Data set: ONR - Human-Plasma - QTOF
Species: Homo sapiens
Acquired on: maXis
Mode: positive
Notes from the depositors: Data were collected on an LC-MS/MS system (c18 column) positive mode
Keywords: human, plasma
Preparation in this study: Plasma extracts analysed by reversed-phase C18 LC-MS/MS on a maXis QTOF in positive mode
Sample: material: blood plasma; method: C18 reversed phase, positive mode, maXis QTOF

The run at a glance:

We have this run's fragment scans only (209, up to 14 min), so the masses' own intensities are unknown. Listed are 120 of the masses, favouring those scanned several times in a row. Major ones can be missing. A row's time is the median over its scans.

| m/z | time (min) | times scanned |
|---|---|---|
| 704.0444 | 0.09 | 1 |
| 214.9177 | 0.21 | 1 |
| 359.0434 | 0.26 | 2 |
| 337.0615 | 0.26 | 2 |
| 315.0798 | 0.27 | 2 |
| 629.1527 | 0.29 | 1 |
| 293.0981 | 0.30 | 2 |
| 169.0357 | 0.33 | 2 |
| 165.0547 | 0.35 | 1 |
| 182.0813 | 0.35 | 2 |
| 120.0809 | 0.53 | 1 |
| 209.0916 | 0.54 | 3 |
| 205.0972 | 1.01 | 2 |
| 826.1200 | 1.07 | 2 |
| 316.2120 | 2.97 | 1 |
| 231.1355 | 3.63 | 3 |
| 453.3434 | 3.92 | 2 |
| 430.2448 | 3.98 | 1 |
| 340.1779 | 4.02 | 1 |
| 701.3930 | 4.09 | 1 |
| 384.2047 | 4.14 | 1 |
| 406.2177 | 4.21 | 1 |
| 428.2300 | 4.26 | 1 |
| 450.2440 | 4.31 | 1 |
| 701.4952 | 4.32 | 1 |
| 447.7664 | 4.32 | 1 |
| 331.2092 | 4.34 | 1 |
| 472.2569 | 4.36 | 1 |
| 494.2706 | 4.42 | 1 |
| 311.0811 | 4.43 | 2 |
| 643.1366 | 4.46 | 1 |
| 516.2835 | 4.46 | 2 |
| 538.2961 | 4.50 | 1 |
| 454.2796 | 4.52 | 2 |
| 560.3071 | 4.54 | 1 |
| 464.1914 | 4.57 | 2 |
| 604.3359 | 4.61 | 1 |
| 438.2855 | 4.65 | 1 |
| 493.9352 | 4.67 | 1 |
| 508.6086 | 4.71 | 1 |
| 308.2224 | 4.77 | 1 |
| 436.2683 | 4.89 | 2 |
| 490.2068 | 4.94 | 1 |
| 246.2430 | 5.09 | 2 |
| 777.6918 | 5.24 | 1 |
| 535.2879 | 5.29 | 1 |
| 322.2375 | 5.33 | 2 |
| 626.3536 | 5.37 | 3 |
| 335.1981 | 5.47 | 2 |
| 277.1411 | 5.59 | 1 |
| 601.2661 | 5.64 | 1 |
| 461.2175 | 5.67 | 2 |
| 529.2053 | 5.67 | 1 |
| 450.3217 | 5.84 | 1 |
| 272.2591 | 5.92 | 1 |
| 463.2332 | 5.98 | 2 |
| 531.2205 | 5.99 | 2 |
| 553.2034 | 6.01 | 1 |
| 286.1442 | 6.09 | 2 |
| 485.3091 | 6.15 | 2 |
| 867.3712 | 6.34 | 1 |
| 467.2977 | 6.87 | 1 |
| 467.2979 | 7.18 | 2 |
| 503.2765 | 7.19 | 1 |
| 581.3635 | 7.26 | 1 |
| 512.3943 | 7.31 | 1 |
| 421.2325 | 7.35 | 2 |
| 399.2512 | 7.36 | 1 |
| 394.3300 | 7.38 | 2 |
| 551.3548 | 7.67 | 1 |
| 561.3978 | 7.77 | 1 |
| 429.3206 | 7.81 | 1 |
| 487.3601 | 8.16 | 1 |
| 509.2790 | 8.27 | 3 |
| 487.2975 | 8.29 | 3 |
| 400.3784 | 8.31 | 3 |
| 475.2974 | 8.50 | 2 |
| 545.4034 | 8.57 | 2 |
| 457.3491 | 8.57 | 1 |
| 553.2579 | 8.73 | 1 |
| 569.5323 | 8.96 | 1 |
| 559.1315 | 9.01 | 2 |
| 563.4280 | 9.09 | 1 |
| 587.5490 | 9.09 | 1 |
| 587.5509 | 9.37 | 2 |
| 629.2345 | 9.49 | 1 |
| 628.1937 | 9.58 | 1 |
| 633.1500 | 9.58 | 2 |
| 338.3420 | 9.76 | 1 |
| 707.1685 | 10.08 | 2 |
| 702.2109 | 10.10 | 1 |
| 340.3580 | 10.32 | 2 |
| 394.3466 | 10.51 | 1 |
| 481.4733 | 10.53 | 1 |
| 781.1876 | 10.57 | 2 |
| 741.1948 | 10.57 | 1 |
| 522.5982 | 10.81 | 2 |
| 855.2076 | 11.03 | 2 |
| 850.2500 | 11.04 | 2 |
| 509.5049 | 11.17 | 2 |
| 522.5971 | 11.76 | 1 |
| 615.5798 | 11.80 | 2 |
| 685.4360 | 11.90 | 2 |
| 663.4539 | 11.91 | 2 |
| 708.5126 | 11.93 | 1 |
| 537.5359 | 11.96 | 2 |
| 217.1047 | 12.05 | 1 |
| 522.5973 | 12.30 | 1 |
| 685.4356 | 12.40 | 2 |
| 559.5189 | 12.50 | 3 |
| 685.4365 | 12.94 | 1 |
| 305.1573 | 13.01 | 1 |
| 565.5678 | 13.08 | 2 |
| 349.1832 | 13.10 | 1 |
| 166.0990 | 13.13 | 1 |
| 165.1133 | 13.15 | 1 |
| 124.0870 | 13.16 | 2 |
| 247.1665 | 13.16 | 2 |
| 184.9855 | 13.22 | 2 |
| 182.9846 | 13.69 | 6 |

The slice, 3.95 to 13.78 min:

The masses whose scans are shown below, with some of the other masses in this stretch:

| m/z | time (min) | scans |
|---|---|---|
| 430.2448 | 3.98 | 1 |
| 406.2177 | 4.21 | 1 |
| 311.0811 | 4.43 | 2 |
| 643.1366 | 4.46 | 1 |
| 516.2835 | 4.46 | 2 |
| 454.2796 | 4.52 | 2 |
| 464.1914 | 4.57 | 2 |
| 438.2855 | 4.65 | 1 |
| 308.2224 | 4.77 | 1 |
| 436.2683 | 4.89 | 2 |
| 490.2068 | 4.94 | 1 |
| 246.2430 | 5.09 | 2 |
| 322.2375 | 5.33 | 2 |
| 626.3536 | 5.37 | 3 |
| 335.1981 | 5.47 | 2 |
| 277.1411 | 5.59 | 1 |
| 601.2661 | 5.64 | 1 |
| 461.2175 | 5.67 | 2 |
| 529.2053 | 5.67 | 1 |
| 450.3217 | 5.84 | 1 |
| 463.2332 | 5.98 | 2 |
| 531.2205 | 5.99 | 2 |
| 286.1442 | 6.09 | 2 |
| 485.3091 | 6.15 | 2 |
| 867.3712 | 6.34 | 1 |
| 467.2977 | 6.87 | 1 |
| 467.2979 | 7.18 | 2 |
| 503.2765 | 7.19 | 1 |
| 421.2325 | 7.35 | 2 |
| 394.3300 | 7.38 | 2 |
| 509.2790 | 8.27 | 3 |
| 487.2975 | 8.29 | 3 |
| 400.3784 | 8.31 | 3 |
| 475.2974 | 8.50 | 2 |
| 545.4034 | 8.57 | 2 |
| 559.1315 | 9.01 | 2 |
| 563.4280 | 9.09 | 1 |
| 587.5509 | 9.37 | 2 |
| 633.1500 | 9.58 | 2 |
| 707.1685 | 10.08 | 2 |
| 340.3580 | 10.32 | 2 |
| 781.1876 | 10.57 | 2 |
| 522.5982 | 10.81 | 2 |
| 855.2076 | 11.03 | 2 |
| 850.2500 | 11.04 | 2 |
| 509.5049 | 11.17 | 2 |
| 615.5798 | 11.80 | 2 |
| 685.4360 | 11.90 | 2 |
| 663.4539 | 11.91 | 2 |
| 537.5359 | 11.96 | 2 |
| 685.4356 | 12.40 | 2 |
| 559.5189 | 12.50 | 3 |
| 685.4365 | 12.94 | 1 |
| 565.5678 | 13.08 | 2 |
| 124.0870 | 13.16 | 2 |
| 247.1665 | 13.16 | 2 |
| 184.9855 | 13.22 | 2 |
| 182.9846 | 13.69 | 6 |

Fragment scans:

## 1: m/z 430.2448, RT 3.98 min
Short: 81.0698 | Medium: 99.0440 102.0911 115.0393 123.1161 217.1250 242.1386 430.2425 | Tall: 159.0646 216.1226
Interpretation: [M+H]+ of C21H35NO8, probably COC(=O)CCC(=O)OCCN1C(C)(C)CC(OC(=O)CCC(=O)OC)CC1(C)C. Class: Carboxylic acids and derivatives.
Chance of each structure for C21H35NO8 [M+H]+:
- COC(=O)CCC(=O)OCCN1C(C)(C)CC(OC(=O)CCC(=O)OC)CC1(C)C, p=0.78
- other, p=0.22
Annotated peaks:
- 430.2425 C21H36NO8+ (precursor)
- 242.1386 C12H20NO4+ (C9H16O4 lost)
- 216.1226 C10H18NO4+
- 159.0646 C7H11O4+ (piece *CCOC(=O)CCC(=O)OC)
- 123.1161 C9H15+
- 115.0393 C5H7O3+ (piece *C(=O)CCC(=O)OC)
- 102.0911 C5H12NO+
- 99.0440 C5H7O2+
- 81.0698 C6H9+

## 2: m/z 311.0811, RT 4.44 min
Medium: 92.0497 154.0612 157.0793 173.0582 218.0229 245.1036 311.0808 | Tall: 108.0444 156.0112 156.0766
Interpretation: [M+H]+ of C12H14N4O4S, probably Sulfadimethoxine, COc1cc(NS(=O)(=O)c2ccc(N)cc2)nc(OC)n1. Class: Benzene and substituted derivatives.
Chance of each structure for C12H14N4O4S [M+H]+:
- Sulfadimethoxine, COc1cc(NS(=O)(=O)c2ccc(N)cc2)nc(OC)n1, p=0.79
- sulphamoprine, COc1cc(OC)nc(NS(=O)(=O)c2ccc(N)cc2)n1, p=0.09
- Sulfadoxine, COc1ncnc(NS(=O)(=O)c2ccc(N)cc2)c1OC, p=0.05
- other, p=0.07
Annotated peaks:
- 311.0808 C12H15N4O4S+ (precursor)
- 245.1036 C12H13N4O2+ (H2O2S lost)
- 218.0229 C6H8N3O4S+ (piece *S(=O)(=O)Nc1cc(OC)nc(OC)n1)
- 156.0766 C6H10N3O2+ (piece *Nc1cc(OC)nc(OC)n1)
- 156.0112 C6H6NO2S+ (piece *S(=O)(=O)c1ccc(N)cc1)
- 154.0612 C6H8N3O2+ (piece *Nc1cc(OC)nc(OC)n1)
- 108.0444 C6H6NO+
- 92.0497 C6H6N+ (piece *c1ccc(N)cc1)

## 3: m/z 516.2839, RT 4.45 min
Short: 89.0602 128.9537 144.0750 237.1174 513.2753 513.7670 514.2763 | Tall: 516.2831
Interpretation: Best ion formula, uncertain: C22H46NO10S+. This scan alone may not settle the call.

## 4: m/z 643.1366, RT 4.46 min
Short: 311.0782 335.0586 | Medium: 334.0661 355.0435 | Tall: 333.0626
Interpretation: Comes out with scan 2, and the two masses fit one molecule, C12H14N4O4S, as [M+H]+ there and [2M+Na]+ here. So this ion is probably C24H28N8NaO8S2+.

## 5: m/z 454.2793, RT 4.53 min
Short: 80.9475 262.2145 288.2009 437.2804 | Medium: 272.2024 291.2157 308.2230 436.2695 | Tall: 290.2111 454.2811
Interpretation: Ion C24H40NO7+, likely [M+H]+ of C24H39NO7; structure open.
Annotated peaks:
- 454.2811 C24H40NO7+ (precursor)
- 436.2695 C24H38NO6+ (H2O lost)
- 290.2111 C18H28NO2+ (C6H12O5 lost)

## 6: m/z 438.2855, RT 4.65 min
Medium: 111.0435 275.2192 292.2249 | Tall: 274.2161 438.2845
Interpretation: Best ion formula, uncertain: C24H40NO6+.
Annotated peaks:
- 438.2845 C24H40NO6+ (precursor)
- 274.2161 C18H28NO+ (C6H12O5 lost)
- 111.0435 C6H7O2+

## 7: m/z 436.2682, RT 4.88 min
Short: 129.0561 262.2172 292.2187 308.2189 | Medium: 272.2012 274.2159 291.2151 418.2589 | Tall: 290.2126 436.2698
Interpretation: The ion is C24H38NO6+.

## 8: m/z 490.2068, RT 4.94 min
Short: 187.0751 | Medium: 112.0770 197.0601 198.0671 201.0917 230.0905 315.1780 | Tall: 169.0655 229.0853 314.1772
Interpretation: Best ion formula, uncertain: C25H32NO9+.
Annotated peaks:
- 229.0853 C14H13O3+
- 201.0917 C13H13O2+
- 197.0601 C13H9O2+
- 187.0751 C12H11O2+
- 169.0655 C12H9O+

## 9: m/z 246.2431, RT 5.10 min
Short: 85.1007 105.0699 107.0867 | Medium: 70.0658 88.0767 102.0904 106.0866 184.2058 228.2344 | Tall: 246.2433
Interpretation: The ion is C14H32NO2+. This scan alone may not settle the call.
Annotated peaks:
- 246.2433 C14H32NO2+ (precursor)
- 184.2058 C12H26N+ (C2H6O2 lost)
- 85.1007 C6H13+ (C8H19NO2 lost)

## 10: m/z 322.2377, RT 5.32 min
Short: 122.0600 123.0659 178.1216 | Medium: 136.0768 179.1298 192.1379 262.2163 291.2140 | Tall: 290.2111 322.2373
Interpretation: Tentatively methyl 12-(5-hydroxy-6-methyl-2-pyridinyl)dodecanoate, COC(=O)CCCCCCCCCCCc1ccc(O)c(C)n1 or a related isomer (C19H31NO3, [M+H]+).
Chance of each structure for C19H31NO3 [M+H]+:
- methyl 12-(5-hydroxy-6-methyl-2-pyridinyl)dodecanoate, COC(=O)CCCCCCCCCCCc1ccc(O)c(C)n1, p=0.27
- other, p=0.73
Annotated peaks:
- 322.2373 C19H32NO3+ (precursor)
- 290.2111 C18H28NO2+ (CH4O lost)
- 262.2163 C17H28NO+ (C2H4O2 lost)
- 192.1379 C12H18NO+ (C7H14O2 lost)
- 179.1298 C11H17NO+•
- 122.0600 C7H8NO+

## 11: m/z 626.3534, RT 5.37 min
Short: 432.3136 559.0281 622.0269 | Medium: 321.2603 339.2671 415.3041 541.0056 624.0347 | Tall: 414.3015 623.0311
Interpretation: Ion C32H52NO11+, likely [M+H]+ of C32H51NO11; structure open. Much of the strong signal is not assigned to this ion.

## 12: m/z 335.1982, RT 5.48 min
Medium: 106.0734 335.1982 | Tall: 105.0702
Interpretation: Ion C19H23N6+, likely [M+H]+ of C19H22N6; structure open. This scan alone may not settle the call.
Chance of each structure for C19H22N6 [M+H]+:
- 2-N,4-N-bis(2-phenylethyl)-1,3,5-triazine-2,4,6-triamine, Nc1nc(NCCc2ccccc2)nc(NCCc2ccccc2)n1, p=0.05
- Cc1ccccc1CNc1nc(N)nc(NCc2ccccc2C)n1 (in silico), p=0.04
- Cc1ccc(CNc2nc(N)nc(NCc3ccc(C)cc3)n2)cc1 (in silico), p=0.03
- other, p=0.88
Annotated peaks:
- 335.1982 C19H23N6+ (precursor)
- 105.0702 C8H9+

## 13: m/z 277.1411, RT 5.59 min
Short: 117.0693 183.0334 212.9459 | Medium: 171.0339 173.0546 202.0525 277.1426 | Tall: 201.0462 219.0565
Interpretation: The ion is C14H22NaO4+. This ion alone may not settle the call. Much of the strong signal is not assigned to this ion.

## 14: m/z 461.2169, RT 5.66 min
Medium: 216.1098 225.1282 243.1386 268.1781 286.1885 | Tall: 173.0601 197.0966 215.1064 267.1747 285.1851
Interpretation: Ion C25H33O8+, likely [M+H]+ of C25H32O8; structure open.
Annotated peaks:
- 285.1851 C19H25O2+ (C6H8O6 lost)
- 267.1747 C19H23O+ (C6H10O7 lost)
- 243.1386 C16H19O2+
- 225.1282 C16H17O+
- 215.1064 C14H15O2+
- 197.0966 C14H13O+
- 173.0601 C11H9O2+

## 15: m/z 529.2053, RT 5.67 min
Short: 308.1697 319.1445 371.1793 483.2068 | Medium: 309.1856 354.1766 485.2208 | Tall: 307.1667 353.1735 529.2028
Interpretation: Best ion formula, uncertain: C26H34NaO10+. This ion alone may not settle the call.
Annotated peaks:
- 529.2028 C26H34NaO10+ (precursor)
- 353.1735 C22H25O4+ (C4H9NaO6 lost)
- 309.1856 C21H25O2+
- 307.1667 C19H24NaO2+

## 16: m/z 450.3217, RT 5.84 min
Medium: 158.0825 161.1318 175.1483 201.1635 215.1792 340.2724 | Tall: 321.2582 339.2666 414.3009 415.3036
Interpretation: [M+H]+ of C26H43NO5, probably Glycoursodeoxycholic acid, CC(CCC(=O)NCC(=O)O)C1CCC2C3C(O)CC4CC(O)CCC4(C)C3CCC12C.
Chance of each structure for C26H43NO5 [M+H]+:
- Glycoursodeoxycholic acid, CC(CCC(=O)NCC(=O)O)C1CCC2C3C(O)CC4CC(O)CCC4(C)C3CCC12C, p=0.82
- glycodeoxycholic acid, CC(CCC(=O)NCC(=O)O)C1CCC2C3CCC4CC(O)CCC4(C)C3CC(O)C12C, p=0.03
- other, p=0.15
Annotated peaks:
- 414.3009 C26H40NO3+ (2 H2O lost)
- 321.2582 C24H33+
- 215.1792 C16H23+
- 201.1635 C15H21+
- 175.1483 C13H19+
- 161.1318 C12H17+

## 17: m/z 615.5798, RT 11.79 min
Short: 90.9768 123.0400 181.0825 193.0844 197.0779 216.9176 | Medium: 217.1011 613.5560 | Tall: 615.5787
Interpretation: The ion is C38H76N2NaO2+. This ion alone may not settle the call.

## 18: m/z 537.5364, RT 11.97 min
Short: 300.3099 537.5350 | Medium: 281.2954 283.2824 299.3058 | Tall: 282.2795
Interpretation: Tentatively N-[2-(hexadecanoylamino)ethyl]hexadecanamide, CCCCCCCCCCCCCCCC(=O)NCCNC(=O)CCCCCCCCCCCCCCC or a related isomer (C34H68N2O2, [M+H]+).
Annotated peaks:
- 537.5350 C34H69N2O2+ (precursor)
- 299.3058 C18H39N2O+
- 282.2795 C18H36NO+
- 281.2954 C18H37N2+

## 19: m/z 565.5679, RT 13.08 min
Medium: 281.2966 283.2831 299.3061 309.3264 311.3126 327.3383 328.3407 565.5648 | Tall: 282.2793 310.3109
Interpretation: Tentatively N-[2-(hexadecanoylamino)ethyl]octadecanamide, CCCCCCCCCCCCCCCCCC(=O)NCCNC(=O)CCCCCCCCCCCCCCC or a related isomer (C36H72N2O2, [M+H]+). Class: Fatty Acyls.
Annotated peaks:
- 565.5648 C36H73N2O2+ (precursor)
- 310.3109 C20H40NO+
- 309.3264 C20H41N2+
- 299.3061 C18H39N2O+
- 282.2793 C18H36NO+

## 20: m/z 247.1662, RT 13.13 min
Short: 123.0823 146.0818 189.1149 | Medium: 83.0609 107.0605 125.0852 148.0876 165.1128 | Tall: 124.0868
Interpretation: Best ion formula, uncertain: C12H19N6+.
Annotated peaks:
- 165.1128 C8H13N4+ (C4H6N2 lost)
- 148.0876 C8H10N3+ (C4H9N3 lost)
- 124.0868 C6H10N3+ (C6H9N3 lost)
- 107.0605 C6H7N2+ (C6H12N4 lost)
- 83.0609 C4H7N2+ (C8H12N4 lost)

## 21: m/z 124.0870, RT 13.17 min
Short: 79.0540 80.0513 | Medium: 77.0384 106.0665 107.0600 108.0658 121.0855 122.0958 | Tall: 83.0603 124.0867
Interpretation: The ion is C6H10N3+.

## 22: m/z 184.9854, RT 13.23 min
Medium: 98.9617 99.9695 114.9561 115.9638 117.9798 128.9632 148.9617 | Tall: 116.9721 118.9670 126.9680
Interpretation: Likely inorganic or metal-containing ion.

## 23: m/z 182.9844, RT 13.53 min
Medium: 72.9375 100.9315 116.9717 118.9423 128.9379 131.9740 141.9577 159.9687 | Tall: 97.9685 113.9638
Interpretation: Likely inorganic or metal-containing ion.

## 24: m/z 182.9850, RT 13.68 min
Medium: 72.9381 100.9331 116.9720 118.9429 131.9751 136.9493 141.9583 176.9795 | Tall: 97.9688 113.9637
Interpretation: Likely inorganic or metal-containing ion.

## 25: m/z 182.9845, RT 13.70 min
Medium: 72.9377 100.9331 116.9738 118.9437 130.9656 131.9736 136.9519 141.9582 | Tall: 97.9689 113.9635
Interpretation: Likely inorganic or metal-containing ion.

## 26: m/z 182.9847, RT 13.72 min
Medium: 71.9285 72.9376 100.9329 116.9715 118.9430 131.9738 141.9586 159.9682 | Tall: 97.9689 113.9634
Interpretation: Likely inorganic or metal-containing ion.

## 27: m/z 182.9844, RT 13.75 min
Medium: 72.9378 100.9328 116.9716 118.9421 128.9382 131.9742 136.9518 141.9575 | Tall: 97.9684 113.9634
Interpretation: Likely inorganic or metal-containing ion.

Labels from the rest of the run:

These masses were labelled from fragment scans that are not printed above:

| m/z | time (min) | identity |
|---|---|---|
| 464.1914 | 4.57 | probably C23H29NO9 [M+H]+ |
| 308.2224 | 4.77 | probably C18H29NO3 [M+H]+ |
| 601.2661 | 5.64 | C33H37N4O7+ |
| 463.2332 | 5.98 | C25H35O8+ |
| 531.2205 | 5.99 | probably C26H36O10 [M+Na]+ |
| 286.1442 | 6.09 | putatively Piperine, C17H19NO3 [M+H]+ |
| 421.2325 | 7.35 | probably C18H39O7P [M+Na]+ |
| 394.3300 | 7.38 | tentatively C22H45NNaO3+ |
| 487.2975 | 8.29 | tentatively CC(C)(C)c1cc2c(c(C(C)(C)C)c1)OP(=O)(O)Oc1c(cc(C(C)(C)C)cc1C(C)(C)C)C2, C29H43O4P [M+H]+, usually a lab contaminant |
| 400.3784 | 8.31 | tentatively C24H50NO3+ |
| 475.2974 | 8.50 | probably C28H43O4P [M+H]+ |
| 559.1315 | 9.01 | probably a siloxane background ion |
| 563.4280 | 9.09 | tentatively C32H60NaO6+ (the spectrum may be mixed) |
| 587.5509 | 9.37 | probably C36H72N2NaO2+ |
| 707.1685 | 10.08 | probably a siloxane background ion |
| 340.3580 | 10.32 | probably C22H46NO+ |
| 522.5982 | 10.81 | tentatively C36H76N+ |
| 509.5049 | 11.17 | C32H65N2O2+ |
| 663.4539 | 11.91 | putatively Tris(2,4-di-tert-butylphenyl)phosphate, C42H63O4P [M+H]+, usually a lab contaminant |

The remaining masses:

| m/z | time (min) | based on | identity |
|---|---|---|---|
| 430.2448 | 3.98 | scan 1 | likely COC(=O)CCC(=O)OCCN1C(C)(C)CC(OC(=O)CCC(=O)OC)CC1(C)C, C21H35NO8 [M+H]+, usually a lab contaminant |
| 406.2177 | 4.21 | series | likely an ethoxylated polymer, in a series with steps of C2H4O |
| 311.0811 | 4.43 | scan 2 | likely Sulfadimethoxine, C12H14N4O4S [M+H]+, often an added standard |
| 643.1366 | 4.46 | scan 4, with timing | probably [2M+Na]+ of the molecule that gives 311.0811 (likely Sulfadimethoxine), often an added standard |
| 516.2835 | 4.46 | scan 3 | tentatively C22H46NO10S+, in a PEG-type series, so probably a contaminant |
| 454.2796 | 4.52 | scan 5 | probably C24H39NO7 [M+H]+ |
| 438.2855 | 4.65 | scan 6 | tentatively C24H40NO6+ |
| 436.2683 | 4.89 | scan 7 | probably C24H38NO6+ |
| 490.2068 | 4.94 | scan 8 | tentatively C25H32NO9+ |
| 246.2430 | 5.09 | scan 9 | probably C14H32NO2+ |
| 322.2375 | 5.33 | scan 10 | tentatively methyl 12-(5-hydroxy-6-methyl-2-pyridinyl)dodecanoate or an isomer, C19H31NO3 [M+H]+ |
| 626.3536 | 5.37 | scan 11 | probably C32H51NO11 [M+H]+ (the spectrum may be mixed) |
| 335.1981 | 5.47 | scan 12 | probably C19H22N6 [M+H]+ |
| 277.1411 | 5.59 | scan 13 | probably C14H22NaO4+ (the spectrum may be mixed) |
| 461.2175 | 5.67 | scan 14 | probably C25H32O8 [M+H]+ |
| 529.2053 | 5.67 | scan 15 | tentatively C26H34NaO10+ |
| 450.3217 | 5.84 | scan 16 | likely Glycoursodeoxycholic acid, C26H43NO5 [M+H]+ |
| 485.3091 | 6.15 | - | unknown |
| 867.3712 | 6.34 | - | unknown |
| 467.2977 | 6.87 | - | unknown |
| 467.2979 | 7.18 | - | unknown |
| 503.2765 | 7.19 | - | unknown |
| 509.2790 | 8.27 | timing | probably [M+Na]+ of the molecule that gives 487.2975 (C29H43O4P), usually a lab contaminant |
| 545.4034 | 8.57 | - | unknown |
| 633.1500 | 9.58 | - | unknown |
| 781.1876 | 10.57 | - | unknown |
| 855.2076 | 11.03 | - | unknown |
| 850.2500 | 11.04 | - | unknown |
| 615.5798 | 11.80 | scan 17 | probably C38H76N2NaO2+ |
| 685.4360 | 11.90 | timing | probably [M+Na]+ of the molecule that gives 663.4539 (putatively Tris(2,4-di-tert-butylphenyl)phosphate), usually a lab contaminant |
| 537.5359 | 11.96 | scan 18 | tentatively N-[2-(hexadecanoylamino)ethyl]hexadecanamide or an isomer, C34H68N2O2 [M+H]+, usually a lab contaminant |
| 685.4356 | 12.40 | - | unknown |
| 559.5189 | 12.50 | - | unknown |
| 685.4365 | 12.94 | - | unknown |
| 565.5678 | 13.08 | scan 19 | tentatively N-[2-(hexadecanoylamino)ethyl]octadecanamide or an isomer, C36H72N2O2 [M+H]+, usually a lab contaminant |
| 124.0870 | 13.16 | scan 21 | probably C6H10N3+ |
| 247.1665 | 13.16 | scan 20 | tentatively C12H19N6+ |
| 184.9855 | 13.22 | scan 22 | probably an inorganic or metal-containing ion |
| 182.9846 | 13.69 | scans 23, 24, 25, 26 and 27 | probably an inorganic or metal-containing ion |

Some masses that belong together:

- At 4.43 min, 2 masses probably come from one molecule, likely Sulfadimethoxine (C12H14N4O4S), often an added standard: 311.0811 [M+H]+ and 643.1366 [2M+Na]+.
- At 8.29 min, 2 masses probably come from one molecule, tentatively CC(C)(C)c1cc2c(c(C(C)(C)C)c1)OP(=O)(O)Oc1c(cc(C(C)(C)C)cc1C(C)(C)C)C2 (C29H43O4P), usually a lab contaminant: 487.2975 [M+H]+ and 509.2790 [M+Na]+.
- At 11.91 min, 2 masses probably come from one molecule, putatively Tris(2,4-di-tert-butylphenyl)phosphate (C42H63O4P), usually a lab contaminant: 663.4539 [M+H]+ and 685.4360 [M+Na]+.